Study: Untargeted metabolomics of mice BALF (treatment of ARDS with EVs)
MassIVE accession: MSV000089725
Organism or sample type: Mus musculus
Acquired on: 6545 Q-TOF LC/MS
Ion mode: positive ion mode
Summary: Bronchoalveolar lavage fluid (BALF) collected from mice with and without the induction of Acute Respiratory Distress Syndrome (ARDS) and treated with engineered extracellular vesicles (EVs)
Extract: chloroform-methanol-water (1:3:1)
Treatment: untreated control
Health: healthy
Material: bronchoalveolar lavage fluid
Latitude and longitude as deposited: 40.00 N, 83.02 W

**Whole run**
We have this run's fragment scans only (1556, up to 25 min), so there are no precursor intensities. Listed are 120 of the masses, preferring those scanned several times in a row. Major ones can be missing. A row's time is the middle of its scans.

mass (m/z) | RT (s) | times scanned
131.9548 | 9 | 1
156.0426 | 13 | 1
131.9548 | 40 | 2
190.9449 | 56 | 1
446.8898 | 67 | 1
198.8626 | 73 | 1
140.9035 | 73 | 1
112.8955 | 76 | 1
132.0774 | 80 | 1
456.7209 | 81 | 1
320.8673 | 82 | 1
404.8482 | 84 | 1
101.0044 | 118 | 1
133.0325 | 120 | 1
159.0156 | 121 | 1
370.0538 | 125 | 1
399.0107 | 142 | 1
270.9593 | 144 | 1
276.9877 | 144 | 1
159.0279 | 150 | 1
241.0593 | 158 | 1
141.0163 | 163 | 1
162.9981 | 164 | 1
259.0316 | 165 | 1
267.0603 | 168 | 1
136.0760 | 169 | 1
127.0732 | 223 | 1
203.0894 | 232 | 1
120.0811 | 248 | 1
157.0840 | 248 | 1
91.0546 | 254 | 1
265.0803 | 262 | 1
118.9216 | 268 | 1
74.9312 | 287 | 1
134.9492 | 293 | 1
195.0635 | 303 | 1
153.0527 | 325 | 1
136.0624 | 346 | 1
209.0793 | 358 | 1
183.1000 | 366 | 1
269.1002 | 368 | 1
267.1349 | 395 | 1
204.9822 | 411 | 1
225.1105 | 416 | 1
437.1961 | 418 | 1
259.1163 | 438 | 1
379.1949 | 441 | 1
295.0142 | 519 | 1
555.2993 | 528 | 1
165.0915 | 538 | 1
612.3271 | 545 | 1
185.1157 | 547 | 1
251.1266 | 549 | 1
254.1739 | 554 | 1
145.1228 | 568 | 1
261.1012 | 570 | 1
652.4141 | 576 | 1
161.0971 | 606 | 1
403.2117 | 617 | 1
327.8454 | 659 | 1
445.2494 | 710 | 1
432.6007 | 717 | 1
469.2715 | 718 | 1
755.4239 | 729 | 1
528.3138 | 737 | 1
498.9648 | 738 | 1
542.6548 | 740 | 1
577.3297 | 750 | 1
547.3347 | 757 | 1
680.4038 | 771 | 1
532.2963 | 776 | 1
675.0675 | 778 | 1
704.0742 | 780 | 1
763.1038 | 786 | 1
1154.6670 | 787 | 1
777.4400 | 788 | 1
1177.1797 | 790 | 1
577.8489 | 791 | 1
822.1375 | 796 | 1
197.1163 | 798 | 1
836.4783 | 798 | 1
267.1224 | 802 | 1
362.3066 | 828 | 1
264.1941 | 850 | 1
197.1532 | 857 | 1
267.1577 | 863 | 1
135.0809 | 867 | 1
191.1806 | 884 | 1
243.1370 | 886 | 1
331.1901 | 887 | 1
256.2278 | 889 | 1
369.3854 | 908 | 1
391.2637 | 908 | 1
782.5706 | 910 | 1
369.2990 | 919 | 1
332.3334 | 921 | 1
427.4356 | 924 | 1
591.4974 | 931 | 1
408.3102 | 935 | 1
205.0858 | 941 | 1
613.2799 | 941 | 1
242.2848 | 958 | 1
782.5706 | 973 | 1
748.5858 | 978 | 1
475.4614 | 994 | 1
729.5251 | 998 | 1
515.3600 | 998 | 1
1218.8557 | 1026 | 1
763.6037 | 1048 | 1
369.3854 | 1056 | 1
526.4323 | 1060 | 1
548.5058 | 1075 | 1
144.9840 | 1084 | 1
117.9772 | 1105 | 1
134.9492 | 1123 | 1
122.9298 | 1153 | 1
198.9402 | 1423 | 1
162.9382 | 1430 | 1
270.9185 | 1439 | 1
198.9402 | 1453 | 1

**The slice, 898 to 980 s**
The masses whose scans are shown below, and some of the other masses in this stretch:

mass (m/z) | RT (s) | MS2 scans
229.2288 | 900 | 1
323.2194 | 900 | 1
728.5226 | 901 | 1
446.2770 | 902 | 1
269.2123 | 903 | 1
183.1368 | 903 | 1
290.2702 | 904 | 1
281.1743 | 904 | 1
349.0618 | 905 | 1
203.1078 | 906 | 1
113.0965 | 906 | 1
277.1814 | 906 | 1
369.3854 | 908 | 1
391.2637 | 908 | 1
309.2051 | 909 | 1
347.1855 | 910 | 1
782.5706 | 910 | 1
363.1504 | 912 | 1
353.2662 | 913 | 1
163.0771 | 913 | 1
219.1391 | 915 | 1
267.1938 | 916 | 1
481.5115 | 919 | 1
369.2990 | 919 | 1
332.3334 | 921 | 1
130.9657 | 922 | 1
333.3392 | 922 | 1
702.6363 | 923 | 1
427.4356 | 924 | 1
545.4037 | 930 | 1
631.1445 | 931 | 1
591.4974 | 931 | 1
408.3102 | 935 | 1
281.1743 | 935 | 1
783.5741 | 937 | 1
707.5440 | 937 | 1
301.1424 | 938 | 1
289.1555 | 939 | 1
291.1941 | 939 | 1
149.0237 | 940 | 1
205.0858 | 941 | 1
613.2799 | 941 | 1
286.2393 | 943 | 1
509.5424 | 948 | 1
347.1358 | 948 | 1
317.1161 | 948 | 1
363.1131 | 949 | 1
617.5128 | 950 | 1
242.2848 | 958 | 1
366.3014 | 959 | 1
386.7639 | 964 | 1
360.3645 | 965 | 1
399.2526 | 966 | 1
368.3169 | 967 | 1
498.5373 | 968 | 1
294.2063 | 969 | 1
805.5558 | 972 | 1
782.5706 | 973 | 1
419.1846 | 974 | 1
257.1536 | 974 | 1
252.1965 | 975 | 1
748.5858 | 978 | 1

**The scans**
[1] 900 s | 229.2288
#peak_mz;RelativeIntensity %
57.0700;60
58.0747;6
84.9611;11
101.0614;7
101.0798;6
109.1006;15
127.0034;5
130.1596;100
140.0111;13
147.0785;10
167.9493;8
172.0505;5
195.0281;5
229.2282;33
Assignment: C13H29N2O+; most likely C13H28N2O as [M+H]+. No structure assigned.
Peaks:
  57.0700 C4H9+
  109.1006 C8H13+
  130.1596 C8H20N+ (loss of C5H9NO)
  229.2282 C13H29N2O+ precursor

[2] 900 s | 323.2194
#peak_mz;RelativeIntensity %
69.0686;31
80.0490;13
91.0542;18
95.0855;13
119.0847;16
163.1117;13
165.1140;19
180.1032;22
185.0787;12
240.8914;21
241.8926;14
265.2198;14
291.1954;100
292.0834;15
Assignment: No formula scored well. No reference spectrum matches.

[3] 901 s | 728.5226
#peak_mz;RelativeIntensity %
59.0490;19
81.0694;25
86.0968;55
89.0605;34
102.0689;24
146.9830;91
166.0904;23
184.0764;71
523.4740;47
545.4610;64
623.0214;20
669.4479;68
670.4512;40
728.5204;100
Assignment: C38H76NNaO8P+; most likely C38H76NO8P as [M+Na]+. No structure assigned. Likely class: Glycerophospholipids.
Peaks:
  59.0490 C3H7O+
  81.0694 C6H9+
  86.0968 C5H12N+
  146.9830 C2H5NaO4P+
  184.0764 C12H10NO+
  523.4740 C33H63O4+
  669.4479 C35H67NaO8P+ (loss of C3H9N)
  728.5204 C38H76NNaO8P+ precursor

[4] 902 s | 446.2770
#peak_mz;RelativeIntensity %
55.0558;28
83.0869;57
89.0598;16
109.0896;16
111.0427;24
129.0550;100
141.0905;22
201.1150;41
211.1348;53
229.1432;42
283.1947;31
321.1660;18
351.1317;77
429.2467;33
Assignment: Tentative composition C22H40NO8+.

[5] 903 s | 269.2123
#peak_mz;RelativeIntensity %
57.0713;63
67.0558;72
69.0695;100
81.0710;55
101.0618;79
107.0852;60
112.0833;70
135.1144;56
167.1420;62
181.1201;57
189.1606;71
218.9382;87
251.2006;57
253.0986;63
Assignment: Ion formula C16H29O3+; adduct and structure open.

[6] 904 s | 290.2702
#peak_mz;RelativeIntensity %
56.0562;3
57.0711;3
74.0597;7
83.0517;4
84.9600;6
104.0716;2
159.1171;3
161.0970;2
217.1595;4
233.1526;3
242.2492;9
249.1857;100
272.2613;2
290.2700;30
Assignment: Tentative composition C16H36NO3+. Some main peaks are unassigned, so the spectrum may be mixed.

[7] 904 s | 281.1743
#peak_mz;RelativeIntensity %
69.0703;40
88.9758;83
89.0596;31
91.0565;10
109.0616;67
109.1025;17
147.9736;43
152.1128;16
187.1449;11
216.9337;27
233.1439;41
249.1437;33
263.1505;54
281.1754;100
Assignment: No formula scored well. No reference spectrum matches.

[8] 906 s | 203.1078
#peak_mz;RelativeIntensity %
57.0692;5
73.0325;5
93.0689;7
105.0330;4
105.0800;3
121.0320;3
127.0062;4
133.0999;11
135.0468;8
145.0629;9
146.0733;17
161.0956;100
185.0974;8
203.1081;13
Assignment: C13H15O2+; most likely C13H14O2 as [M+H]+. No structure assigned. This scan alone may not settle the call.
Peaks:
  57.0692 C4H9+
  146.0733 C10H10O+•
  161.0956 C11H13O+ (loss of C2H2O)
  185.0974 C13H13O+ (loss of H2O)
  203.1081 C13H15O2+ precursor
Ranked candidates for C13H14O2 [M+H]+:
  octadecanoyl-[ACP], C=C(C)C1Cc2cc(C(C)=O)ccc2O1 (0.25)
  none of these (0.75)

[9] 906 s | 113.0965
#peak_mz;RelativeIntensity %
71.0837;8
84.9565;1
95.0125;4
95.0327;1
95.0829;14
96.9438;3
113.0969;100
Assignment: C7H13O+; most likely C7H12O as [M+H]+. No structure assigned.

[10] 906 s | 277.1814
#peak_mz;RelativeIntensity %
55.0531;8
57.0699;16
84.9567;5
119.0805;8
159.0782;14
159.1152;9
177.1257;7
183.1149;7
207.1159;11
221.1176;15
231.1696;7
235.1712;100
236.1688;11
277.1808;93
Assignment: Ion formula C17H25O3+; adduct and structure open. This scan alone may not settle the call.

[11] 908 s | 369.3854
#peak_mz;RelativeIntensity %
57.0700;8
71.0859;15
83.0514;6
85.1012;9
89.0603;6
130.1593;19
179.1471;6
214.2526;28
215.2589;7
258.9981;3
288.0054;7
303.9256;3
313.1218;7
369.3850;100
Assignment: C23H49N2O+; most likely C23H48N2O as [M+H]+. No structure assigned.
Peaks:
  57.0700 C4H9+
  71.0859 C5H11+
  85.1012 C6H13+
  130.1593 C8H20N+
  214.2526 C14H32N+
  369.3850 C23H49N2O+ precursor
Ranked candidates for C23H48N2O [M+H]+:
  Stearamidopropyl dimethylamine, CCCCCCCCCCCCCCCCCC(=O)NCCCN(C)C (0.09)
  1-octyl-3-tetradecylurea, CCCCCCCCCCCCCCNC(=O)NCCCCCCCC (0.06)
  docosylurea, CCCCCCCCCCCCCCCCCCCCCCNC(N)=O (0.05)
  none of these (0.80)

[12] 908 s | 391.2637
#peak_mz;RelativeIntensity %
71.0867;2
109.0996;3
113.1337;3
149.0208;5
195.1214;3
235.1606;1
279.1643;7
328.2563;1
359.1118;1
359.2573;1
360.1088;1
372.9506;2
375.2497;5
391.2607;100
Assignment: Tentative composition C25H36NaO2+. This ion alone may not settle the call.

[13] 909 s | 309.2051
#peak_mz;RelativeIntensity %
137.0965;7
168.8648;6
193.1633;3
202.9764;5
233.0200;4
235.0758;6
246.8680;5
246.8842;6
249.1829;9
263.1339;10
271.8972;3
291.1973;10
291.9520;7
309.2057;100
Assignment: Precursor loses C2H4O2 to 249.1829. No formula scored well. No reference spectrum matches.

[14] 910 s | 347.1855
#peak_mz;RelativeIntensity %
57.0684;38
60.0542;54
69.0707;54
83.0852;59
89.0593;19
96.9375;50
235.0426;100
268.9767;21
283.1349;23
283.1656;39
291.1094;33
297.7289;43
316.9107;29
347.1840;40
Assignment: No formula scored well. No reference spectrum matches.

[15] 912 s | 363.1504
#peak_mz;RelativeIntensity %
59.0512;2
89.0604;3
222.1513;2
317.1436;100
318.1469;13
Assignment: Precursor loses CH2O2 to 317.1436. Tentative formulas, best first: C17H23N4O3S+ 0.44. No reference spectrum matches.

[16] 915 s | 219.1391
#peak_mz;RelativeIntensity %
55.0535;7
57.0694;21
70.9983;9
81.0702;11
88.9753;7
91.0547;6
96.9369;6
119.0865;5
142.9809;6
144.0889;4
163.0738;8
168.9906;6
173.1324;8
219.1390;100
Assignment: Ion formula C14H19O2+; adduct and structure open.
Peaks:
  55.0535 C4H7+
  57.0694 C4H9+
  81.0702 C6H9+
  91.0547 C7H7+
  119.0865 C9H11+
  173.1324 C13H17+ (loss of CH2O2)
  219.1390 C14H19O2+ precursor

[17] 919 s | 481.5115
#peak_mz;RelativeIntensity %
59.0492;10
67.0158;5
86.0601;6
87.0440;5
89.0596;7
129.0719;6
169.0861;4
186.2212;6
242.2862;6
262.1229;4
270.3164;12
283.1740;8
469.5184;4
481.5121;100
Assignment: No formula scored well. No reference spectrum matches.

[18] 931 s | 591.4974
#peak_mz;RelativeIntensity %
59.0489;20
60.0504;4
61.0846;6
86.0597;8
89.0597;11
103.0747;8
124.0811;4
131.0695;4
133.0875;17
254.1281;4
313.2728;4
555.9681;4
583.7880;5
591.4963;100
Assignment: No formula scored well. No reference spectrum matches.

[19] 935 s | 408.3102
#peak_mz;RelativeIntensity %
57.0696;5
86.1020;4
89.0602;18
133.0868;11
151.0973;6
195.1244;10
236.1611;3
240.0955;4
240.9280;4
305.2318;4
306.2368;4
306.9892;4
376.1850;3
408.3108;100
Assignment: C22H43NNaO4+; most likely C22H43NO4 as [M+Na]+. No structure assigned. Likely class: Carboxylic acids and derivatives.
Peaks:
  57.0696 C4H9+
  151.0973 C6H15O4+
  408.3108 C22H43NNaO4+ precursor

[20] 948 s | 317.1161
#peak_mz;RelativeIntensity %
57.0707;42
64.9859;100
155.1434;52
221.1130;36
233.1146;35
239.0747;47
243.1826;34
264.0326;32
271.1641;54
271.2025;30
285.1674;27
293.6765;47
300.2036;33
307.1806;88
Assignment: No formula scored well. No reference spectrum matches.

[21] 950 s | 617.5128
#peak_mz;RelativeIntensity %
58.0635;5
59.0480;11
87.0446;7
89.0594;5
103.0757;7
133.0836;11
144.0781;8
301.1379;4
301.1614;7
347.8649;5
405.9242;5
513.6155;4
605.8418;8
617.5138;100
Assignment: No formula scored well. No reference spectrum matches.

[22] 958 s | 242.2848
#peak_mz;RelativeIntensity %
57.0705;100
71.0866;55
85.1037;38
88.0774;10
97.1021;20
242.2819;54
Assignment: No formula scored well. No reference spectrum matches.

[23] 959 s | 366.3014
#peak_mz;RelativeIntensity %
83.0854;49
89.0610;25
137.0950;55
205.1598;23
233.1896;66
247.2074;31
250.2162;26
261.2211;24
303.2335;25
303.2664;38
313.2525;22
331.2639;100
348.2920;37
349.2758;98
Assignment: Ion formula C22H40NO3+; adduct and structure open.
Peaks:
  83.0854 C6H11+
  205.1598 C14H21O+
  233.1896 C16H25O+
  250.2162 C16H28NO+
  261.2211 C18H29O+
  303.2335 C20H31O2+
  313.2525 C22H33O+ (loss of 2 H2O + NH3)
  331.2639 C22H35O2+ (loss of H2O + NH3)
  348.2920 C22H38NO2+ (loss of H2O)
  349.2758 C22H37O3+ (loss of NH3)

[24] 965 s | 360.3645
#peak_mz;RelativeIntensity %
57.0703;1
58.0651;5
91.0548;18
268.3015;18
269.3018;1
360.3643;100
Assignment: Cetalkonium, CCCCCCCCCCCCCCCC[N+](C)(C)Cc1ccccc1 or a close isomer (C25H46N, [M]+). Likely class: Benzene and substituted derivatives.
Peaks:
  58.0651 C3H8N+
  91.0548 C7H7+
  268.3015 C18H38N+ (loss of C7H8)
  360.3643 C25H46N+ precursor

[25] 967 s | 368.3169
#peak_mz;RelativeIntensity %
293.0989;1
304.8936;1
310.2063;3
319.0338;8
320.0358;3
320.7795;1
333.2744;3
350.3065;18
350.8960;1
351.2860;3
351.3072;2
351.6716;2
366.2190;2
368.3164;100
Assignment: Tentative composition C22H42NO3+.

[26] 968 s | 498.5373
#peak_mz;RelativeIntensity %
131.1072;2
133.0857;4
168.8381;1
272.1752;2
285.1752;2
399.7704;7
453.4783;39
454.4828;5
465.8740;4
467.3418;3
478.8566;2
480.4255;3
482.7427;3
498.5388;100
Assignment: Precursor loses C2H7N to 453.4783. No formula scored well. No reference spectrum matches.

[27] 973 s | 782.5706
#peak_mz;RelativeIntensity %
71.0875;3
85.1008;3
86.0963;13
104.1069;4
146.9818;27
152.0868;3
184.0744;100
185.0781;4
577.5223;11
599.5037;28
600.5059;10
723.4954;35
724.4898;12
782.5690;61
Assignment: C42H82NO8P, [M+Na]+: PC 34:1 or an isomer (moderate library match). Sum composition; the individual chains are not resolved. (phosphatidylcholine).
Peaks:
  86.0963 C5H12N+
  146.9818 C2H5NaO4P+
  723.4954 C39H73NaO8P+ (loss of C3H9N)
  782.5690 C42H82NNaO8P+ precursor

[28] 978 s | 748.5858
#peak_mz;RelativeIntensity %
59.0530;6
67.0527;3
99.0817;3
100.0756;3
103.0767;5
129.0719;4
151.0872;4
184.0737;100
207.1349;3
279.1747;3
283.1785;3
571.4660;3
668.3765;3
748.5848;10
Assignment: PC 33:0, C41H82NO8P, [M+H]+; phosphatidylcholine by its class-specific fragments. Sum composition; the individual chains are not resolved.
Peaks:
  184.0737 C5H15NO4P+
  748.5848 C41H83NO8P+ precursor

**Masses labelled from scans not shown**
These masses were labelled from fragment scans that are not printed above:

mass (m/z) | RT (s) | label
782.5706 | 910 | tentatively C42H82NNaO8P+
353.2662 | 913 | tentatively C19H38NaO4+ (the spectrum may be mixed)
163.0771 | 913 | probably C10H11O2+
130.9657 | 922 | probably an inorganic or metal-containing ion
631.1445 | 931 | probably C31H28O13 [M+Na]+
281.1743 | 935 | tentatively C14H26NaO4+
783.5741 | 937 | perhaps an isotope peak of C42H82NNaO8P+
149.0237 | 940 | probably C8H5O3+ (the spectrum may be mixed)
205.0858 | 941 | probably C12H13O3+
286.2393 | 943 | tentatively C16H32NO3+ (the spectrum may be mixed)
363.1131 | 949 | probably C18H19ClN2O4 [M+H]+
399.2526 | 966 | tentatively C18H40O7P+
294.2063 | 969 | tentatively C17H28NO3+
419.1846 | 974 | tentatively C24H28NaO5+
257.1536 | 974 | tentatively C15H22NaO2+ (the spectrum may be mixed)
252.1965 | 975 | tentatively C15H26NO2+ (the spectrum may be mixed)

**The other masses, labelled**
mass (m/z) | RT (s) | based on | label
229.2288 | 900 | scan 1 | probably C13H28N2O [M+H]+
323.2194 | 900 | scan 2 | unassigned
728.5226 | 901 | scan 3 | probably C38H76NO8P [M+Na]+
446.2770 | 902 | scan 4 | tentatively C22H40NO8+
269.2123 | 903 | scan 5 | probably C16H29O3+
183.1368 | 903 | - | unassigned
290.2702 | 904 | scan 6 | tentatively C16H36NO3+ (the spectrum may be mixed)
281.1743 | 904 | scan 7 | unassigned
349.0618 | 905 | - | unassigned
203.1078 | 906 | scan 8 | probably C13H14O2 [M+H]+
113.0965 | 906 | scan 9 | probably C7H12O [M+H]+
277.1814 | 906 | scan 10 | probably C17H25O3+
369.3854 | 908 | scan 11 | probably C23H48N2O [M+H]+
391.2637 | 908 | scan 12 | tentatively C25H36NaO2+
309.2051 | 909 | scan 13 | unassigned
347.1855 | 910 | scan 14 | unassigned
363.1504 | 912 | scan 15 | unassigned
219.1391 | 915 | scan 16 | C14H19O2+
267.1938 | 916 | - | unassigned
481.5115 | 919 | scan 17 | unassigned
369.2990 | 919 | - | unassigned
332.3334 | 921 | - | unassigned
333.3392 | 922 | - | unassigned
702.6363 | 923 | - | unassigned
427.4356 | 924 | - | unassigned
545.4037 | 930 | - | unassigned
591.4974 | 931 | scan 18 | unassigned
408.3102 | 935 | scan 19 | probably C22H43NO4 [M+Na]+
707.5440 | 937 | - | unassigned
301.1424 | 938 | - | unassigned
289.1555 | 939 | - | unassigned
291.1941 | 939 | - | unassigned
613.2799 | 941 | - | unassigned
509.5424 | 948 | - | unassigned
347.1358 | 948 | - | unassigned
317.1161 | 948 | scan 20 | unassigned
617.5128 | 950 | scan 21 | unassigned
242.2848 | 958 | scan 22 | unassigned
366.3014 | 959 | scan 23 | C22H40NO3+
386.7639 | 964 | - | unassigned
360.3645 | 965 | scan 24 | Cetalkonium or an isomer, C25H46N [M]+, usually a lab contaminant
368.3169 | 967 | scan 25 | tentatively C22H42NO3+
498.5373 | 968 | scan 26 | unassigned
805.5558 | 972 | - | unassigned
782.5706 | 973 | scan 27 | tentatively PC 34:1 or an isomer, C42H82NO8P [M+Na]+
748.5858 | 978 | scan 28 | PC 33:0, C41H82NO8P [M+H]+